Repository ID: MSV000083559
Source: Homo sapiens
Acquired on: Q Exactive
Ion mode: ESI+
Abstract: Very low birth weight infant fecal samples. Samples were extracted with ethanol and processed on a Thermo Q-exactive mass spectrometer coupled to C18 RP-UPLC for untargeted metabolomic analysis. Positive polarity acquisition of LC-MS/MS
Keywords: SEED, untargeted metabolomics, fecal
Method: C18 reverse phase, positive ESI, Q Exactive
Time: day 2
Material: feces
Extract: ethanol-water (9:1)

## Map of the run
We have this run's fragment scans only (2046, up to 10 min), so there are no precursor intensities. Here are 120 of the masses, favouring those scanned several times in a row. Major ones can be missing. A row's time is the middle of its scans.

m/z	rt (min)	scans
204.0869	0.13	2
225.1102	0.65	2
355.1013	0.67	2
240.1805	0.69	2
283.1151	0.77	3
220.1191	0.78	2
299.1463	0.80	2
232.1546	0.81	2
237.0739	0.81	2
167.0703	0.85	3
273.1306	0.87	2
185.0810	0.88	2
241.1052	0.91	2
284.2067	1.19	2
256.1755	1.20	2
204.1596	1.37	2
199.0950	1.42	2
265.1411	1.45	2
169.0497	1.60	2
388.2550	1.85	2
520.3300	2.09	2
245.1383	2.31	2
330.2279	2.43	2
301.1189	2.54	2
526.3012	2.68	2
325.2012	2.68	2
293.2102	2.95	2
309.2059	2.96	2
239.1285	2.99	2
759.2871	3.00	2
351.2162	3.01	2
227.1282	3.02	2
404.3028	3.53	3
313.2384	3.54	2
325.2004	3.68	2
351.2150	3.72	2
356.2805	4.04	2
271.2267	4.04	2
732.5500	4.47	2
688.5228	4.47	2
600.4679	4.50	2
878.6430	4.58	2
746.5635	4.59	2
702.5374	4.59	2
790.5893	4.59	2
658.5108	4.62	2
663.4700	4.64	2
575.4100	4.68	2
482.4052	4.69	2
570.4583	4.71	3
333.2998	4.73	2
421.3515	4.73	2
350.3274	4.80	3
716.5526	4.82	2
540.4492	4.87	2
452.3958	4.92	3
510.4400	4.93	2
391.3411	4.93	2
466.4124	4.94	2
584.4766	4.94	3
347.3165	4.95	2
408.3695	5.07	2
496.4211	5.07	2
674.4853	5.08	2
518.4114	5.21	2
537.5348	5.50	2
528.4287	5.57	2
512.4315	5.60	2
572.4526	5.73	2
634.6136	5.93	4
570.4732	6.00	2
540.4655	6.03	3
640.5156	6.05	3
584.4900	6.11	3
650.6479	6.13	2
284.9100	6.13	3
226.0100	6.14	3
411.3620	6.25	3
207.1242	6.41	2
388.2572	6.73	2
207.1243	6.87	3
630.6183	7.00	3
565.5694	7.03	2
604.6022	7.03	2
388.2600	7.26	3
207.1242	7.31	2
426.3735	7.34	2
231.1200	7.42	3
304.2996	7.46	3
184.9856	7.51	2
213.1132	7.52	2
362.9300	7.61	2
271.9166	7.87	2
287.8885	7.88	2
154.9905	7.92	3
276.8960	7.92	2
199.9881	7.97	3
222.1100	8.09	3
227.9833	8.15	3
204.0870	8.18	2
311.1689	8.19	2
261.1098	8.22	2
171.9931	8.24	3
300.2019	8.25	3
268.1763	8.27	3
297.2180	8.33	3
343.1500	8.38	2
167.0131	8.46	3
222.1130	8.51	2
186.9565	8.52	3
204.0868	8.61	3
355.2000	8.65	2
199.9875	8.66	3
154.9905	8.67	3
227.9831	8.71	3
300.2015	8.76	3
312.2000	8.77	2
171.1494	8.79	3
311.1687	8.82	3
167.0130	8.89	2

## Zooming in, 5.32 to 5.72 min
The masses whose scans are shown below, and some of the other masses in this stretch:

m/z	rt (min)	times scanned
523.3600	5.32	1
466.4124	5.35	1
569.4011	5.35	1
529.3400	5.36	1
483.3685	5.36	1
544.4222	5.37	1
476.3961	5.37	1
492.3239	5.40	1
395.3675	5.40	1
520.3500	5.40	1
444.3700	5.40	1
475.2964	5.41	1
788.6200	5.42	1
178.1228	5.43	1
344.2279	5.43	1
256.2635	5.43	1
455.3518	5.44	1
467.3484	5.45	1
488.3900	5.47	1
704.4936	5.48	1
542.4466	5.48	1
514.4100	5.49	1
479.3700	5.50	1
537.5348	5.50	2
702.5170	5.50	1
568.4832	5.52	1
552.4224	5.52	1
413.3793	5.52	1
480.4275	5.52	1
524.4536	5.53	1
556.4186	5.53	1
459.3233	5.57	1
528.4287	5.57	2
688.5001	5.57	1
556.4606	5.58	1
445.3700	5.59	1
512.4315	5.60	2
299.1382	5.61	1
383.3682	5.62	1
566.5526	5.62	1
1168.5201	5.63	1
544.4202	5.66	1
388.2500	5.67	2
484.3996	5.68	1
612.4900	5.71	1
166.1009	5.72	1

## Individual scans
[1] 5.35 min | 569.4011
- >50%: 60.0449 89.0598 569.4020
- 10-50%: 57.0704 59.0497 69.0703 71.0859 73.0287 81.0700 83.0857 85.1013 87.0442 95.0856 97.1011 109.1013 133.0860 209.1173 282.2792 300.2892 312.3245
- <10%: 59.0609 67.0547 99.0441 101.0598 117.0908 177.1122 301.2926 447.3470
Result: Ion C30H58NaO8+, likely [M+Na]+ of C30H58O8; structure open. Another ion of the same compound would help confirm this.

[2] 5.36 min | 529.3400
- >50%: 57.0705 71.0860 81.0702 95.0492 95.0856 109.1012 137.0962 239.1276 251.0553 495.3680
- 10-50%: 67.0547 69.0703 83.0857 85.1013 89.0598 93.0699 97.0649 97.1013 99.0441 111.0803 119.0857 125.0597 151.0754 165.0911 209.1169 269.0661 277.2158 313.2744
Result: Small ions: 109.1012 C8H13+, 95.0856 C7H11+, 81.0702 C6H9+, 71.0860 C5H11+, 57.0705 C4H9+. Ranked ion formulas (unconfirmed): C28H49O9+, score 0.17. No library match.

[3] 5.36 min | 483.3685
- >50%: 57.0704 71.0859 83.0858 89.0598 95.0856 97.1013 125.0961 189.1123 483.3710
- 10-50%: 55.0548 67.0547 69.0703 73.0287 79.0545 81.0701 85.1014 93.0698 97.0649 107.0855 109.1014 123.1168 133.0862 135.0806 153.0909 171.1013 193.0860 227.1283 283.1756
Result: Ion formula probably C28H51O6+. May be an in-source fragment.

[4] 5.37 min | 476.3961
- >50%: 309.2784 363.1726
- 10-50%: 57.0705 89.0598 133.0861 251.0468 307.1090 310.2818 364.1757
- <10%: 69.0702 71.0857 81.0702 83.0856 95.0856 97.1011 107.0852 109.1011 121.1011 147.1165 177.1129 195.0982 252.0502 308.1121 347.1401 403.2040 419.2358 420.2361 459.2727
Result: Ion C26H54NO6+, likely [M+NH4]+ of C26H50O6; structure open. Much of the strong signal is not assigned to this ion.

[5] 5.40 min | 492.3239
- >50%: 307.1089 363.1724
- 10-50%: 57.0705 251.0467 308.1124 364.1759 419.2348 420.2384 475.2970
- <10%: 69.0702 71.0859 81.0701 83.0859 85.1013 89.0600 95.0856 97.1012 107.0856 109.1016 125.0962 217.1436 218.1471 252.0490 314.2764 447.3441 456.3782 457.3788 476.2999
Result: Mass differences fit NH3 to 475.2970. [M+NH4]+ of C28H43O4P; best candidate, uncertain: bis(2,4-ditert-butylphenyl) hydrogen phosphate, CC(C)(C)c1ccc(OP(=O)(O)Oc2ccc(C(C)(C)C)cc2C(C)(C)C)c(C(C)(C)C)c1. Likely class: Organic phosphoric acids and derivatives.
Structure candidates for C28H43O4P [M+NH4]+, most likely first: 63% bis(2,4-ditert-butylphenyl) hydrogen phosphate, CC(C)(C)c1ccc(OP(=O)(O)Oc2ccc(C(C)(C)C)cc2C(C)(C)C)c(C(C)(C)C)c1 | 4% bis(2,6-ditert-butylphenyl) hydrogen phosphate, CC(C)(C)c1cccc(C(C)(C)C)c1OP(=O)(O)Oc1c(C(C)(C)C)cccc1C(C)(C)C | 3% bis(3,5-ditert-butylphenyl) hydrogen phosphate, CC(C)(C)c1cc(OP(=O)(O)Oc2cc(C(C)(C)C)cc(C(C)(C)C)c2)cc(C(C)(C)C)c1 | 30% none of these

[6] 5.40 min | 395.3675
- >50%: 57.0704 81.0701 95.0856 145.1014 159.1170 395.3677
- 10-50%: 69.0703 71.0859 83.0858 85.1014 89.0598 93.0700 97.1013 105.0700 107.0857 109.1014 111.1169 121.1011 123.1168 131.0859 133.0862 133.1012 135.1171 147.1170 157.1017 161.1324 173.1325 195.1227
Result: Ion C29H47+, likely [M+H-2H2O]+ of C29H50O2; structure open. Likely class: Steroids and steroid derivatives.

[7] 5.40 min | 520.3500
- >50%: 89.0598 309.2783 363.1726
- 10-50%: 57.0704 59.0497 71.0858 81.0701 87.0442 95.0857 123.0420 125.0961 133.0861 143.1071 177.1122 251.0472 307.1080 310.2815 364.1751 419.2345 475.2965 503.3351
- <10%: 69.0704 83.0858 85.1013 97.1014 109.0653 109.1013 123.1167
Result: Small ions: 95.0857 C7H11+, 89.0598 C4H9O2+, 87.0442 C4H7O2+, 81.0701 C6H9+, 57.0704 C4H9+. Commonly read as 89.0598 (polyethylene glycol unit), though other structures fit. Formula: undetermined. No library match.

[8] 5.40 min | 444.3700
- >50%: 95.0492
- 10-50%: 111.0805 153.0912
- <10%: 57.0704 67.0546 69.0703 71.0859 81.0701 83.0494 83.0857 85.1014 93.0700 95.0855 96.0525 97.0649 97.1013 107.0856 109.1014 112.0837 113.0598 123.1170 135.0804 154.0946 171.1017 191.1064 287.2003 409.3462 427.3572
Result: Ion formula probably C25H50NO5+.

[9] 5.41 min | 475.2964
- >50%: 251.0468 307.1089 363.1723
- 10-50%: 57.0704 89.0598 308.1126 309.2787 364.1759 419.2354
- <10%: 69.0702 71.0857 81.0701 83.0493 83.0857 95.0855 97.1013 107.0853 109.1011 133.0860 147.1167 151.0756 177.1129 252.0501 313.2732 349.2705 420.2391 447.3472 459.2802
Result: Comes out with scan 5, and together they fit one molecule, C28H43O4P, as [M+NH4]+ there and [M+H]+ here. So this ion is probably C28H44O4P+.

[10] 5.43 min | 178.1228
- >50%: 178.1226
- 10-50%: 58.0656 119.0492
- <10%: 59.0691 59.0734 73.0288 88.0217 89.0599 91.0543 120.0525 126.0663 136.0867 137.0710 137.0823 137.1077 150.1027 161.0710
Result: Mass differences fit C3H9N to 119.0492. The ion is C11H16NO+. A better scan would help confirm this.
Structure candidates for C11H16NO [M]+, most likely first: 7% (2-formylphenyl)methyl-trimethylazanium, C[N+](C)(C)Cc1ccccc1C=O | 4% (3-formylphenyl)methyl-trimethylazanium, C[N+](C)(C)Cc1cccc(C=O)c1 | 89% none of these

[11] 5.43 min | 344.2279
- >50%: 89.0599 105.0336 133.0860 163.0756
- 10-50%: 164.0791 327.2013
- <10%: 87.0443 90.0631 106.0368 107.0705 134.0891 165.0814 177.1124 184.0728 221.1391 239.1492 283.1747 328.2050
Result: Mass differences fit NH3 to 327.2013. Likely heptaethylene glycol, OCCOCCOCCOCCOCCOCCOCCO (C14H30O8, [M+NH4]+). Likely class: Organooxygen compounds.
Structure candidates for C14H30O8 [M+NH4]+, most likely first: 89% heptaethylene glycol, OCCOCCOCCOCCOCCOCCOCCO | 11% none of these

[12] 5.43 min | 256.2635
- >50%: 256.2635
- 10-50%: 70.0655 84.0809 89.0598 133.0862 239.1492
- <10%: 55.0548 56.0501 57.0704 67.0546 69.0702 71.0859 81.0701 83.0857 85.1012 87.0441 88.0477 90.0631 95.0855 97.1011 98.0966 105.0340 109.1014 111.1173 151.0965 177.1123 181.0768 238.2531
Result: Mass differences fit H2O to 238.2531. Ion C16H34NO+, likely [M+H]+ of C16H33NO; structure open.

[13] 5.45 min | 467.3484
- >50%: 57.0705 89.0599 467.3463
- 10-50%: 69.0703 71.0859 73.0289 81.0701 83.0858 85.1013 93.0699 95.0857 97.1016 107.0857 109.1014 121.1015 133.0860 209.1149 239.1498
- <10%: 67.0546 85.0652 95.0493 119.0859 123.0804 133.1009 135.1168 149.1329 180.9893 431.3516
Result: Small ions: 95.0857 C7H11+, 89.0599 C4H9O2+, 81.0701 C6H9+, 71.0859 C5H11+, 57.0705 C4H9+. Commonly read as 89.0599 (polyethylene glycol unit), though other structures fit. Formula: undetermined. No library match.

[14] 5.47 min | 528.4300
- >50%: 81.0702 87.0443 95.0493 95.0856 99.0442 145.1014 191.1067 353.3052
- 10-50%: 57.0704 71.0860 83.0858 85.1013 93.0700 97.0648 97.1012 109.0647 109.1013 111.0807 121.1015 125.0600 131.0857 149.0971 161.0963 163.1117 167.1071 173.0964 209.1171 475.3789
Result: Ion C30H58NO6+, likely [M+NH4]+ of C30H54O6; structure open.

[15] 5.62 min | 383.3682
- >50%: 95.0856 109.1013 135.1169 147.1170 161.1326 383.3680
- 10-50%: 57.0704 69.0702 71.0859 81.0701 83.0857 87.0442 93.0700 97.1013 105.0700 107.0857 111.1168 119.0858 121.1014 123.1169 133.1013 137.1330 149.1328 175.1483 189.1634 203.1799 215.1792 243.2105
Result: The ion is C28H47+. Likely class: Steroids and steroid derivatives.
Structure candidates, most likely first: 26% Campesterol, CC(C)C(C)CCC(C)C1CCC2C3CC=C4CC(O)CCC4(C)C3CCC12C as [M+H-H2O]+ | 4% 6alpha-hydroxycampestanol, CC(C)C(C)CCC(C)C1CCC2C3CC(O)C4CC(O)CCC4(C)C3CCC12C as [M+H-2H2O]+ | 70% none of these

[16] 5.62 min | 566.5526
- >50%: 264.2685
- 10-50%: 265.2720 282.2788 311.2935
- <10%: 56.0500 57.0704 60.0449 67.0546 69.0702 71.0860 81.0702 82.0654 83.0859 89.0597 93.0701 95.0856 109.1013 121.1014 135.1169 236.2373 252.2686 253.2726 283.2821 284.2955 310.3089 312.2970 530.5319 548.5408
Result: [M+H]+ of Cer 18:1;O2/18:0, C36H71NO3 (rule-based lipid annotation).

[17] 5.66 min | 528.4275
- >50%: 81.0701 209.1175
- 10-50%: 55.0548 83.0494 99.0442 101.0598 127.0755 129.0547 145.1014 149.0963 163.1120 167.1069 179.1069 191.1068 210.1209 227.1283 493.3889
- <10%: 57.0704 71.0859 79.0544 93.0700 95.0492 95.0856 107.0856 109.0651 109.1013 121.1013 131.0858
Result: Ion C30H58NO6+, likely [M+NH4]+ of C30H54O6; structure open.

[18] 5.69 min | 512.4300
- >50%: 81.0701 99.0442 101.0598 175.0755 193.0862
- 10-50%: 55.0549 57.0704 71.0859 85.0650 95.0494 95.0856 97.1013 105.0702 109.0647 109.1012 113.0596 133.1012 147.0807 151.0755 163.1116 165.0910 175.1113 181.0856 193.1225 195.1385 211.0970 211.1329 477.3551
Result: Ion C30H58NO5+, likely [M+NH4]+ of C30H54O5; structure open. A better scan would help confirm this.

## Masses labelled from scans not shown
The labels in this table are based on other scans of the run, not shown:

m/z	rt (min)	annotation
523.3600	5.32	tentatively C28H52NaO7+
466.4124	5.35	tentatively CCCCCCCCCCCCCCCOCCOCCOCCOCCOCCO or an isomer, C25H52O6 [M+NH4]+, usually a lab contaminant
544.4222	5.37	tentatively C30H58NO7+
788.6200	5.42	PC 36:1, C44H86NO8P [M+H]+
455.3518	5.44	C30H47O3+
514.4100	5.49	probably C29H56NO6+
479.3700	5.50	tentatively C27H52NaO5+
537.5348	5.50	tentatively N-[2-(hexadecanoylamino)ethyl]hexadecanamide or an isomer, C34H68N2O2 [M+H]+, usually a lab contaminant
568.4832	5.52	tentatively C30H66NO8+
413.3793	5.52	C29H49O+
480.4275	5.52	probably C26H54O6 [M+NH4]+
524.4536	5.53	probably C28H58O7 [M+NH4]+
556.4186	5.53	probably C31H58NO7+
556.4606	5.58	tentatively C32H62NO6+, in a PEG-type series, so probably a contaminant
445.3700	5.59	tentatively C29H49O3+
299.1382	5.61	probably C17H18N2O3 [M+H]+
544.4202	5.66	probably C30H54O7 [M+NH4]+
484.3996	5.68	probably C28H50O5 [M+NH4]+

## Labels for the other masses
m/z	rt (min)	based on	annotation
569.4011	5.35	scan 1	probably C30H58O8 [M+Na]+
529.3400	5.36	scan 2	unknown
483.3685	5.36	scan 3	tentatively C28H51O6+
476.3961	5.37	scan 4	probably C26H50O6 [M+NH4]+ (the spectrum may be mixed)
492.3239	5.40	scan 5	tentatively bis(2,4-ditert-butylphenyl) hydrogen phosphate, C28H43O4P [M+NH4]+, usually a lab contaminant
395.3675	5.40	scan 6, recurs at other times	probably C29H50O2 [M+H-2H2O]+ (perhaps background, or a peak's tail)
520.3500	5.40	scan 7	unknown
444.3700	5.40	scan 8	tentatively C25H50NO5+
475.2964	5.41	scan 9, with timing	probably [M+H]+ of the molecule that gives 492.3239 (C28H43O4P), usually a lab contaminant
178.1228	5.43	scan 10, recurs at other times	probably C11H16NO+ (perhaps background, or a peak's tail)
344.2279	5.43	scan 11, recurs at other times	likely heptaethylene glycol, C14H30O8 [M+NH4]+, usually a lab contaminant (perhaps background, or a peak's tail)
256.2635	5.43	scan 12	probably C16H33NO [M+H]+
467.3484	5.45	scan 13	unknown
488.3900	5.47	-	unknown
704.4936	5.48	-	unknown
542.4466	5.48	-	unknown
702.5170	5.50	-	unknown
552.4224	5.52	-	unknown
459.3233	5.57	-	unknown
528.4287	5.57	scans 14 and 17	probably C30H54O6 [M+NH4]+
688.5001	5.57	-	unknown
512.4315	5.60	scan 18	probably C30H54O5 [M+NH4]+, in a PEG-type series, so probably a contaminant
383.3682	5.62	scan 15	C28H47+
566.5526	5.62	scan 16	Cer 18:1;O2/18:0, C36H71NO3 [M+H]+
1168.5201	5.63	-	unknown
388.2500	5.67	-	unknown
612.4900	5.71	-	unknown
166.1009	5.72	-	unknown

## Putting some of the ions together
- At 5.40 min, 2 masses probably come from one molecule, tentatively bis(2,4-ditert-butylphenyl) hydrogen phosphate (C28H43O4P), usually a lab contaminant: 492.3239 [M+NH4]+ and 475.2964 [M+H]+.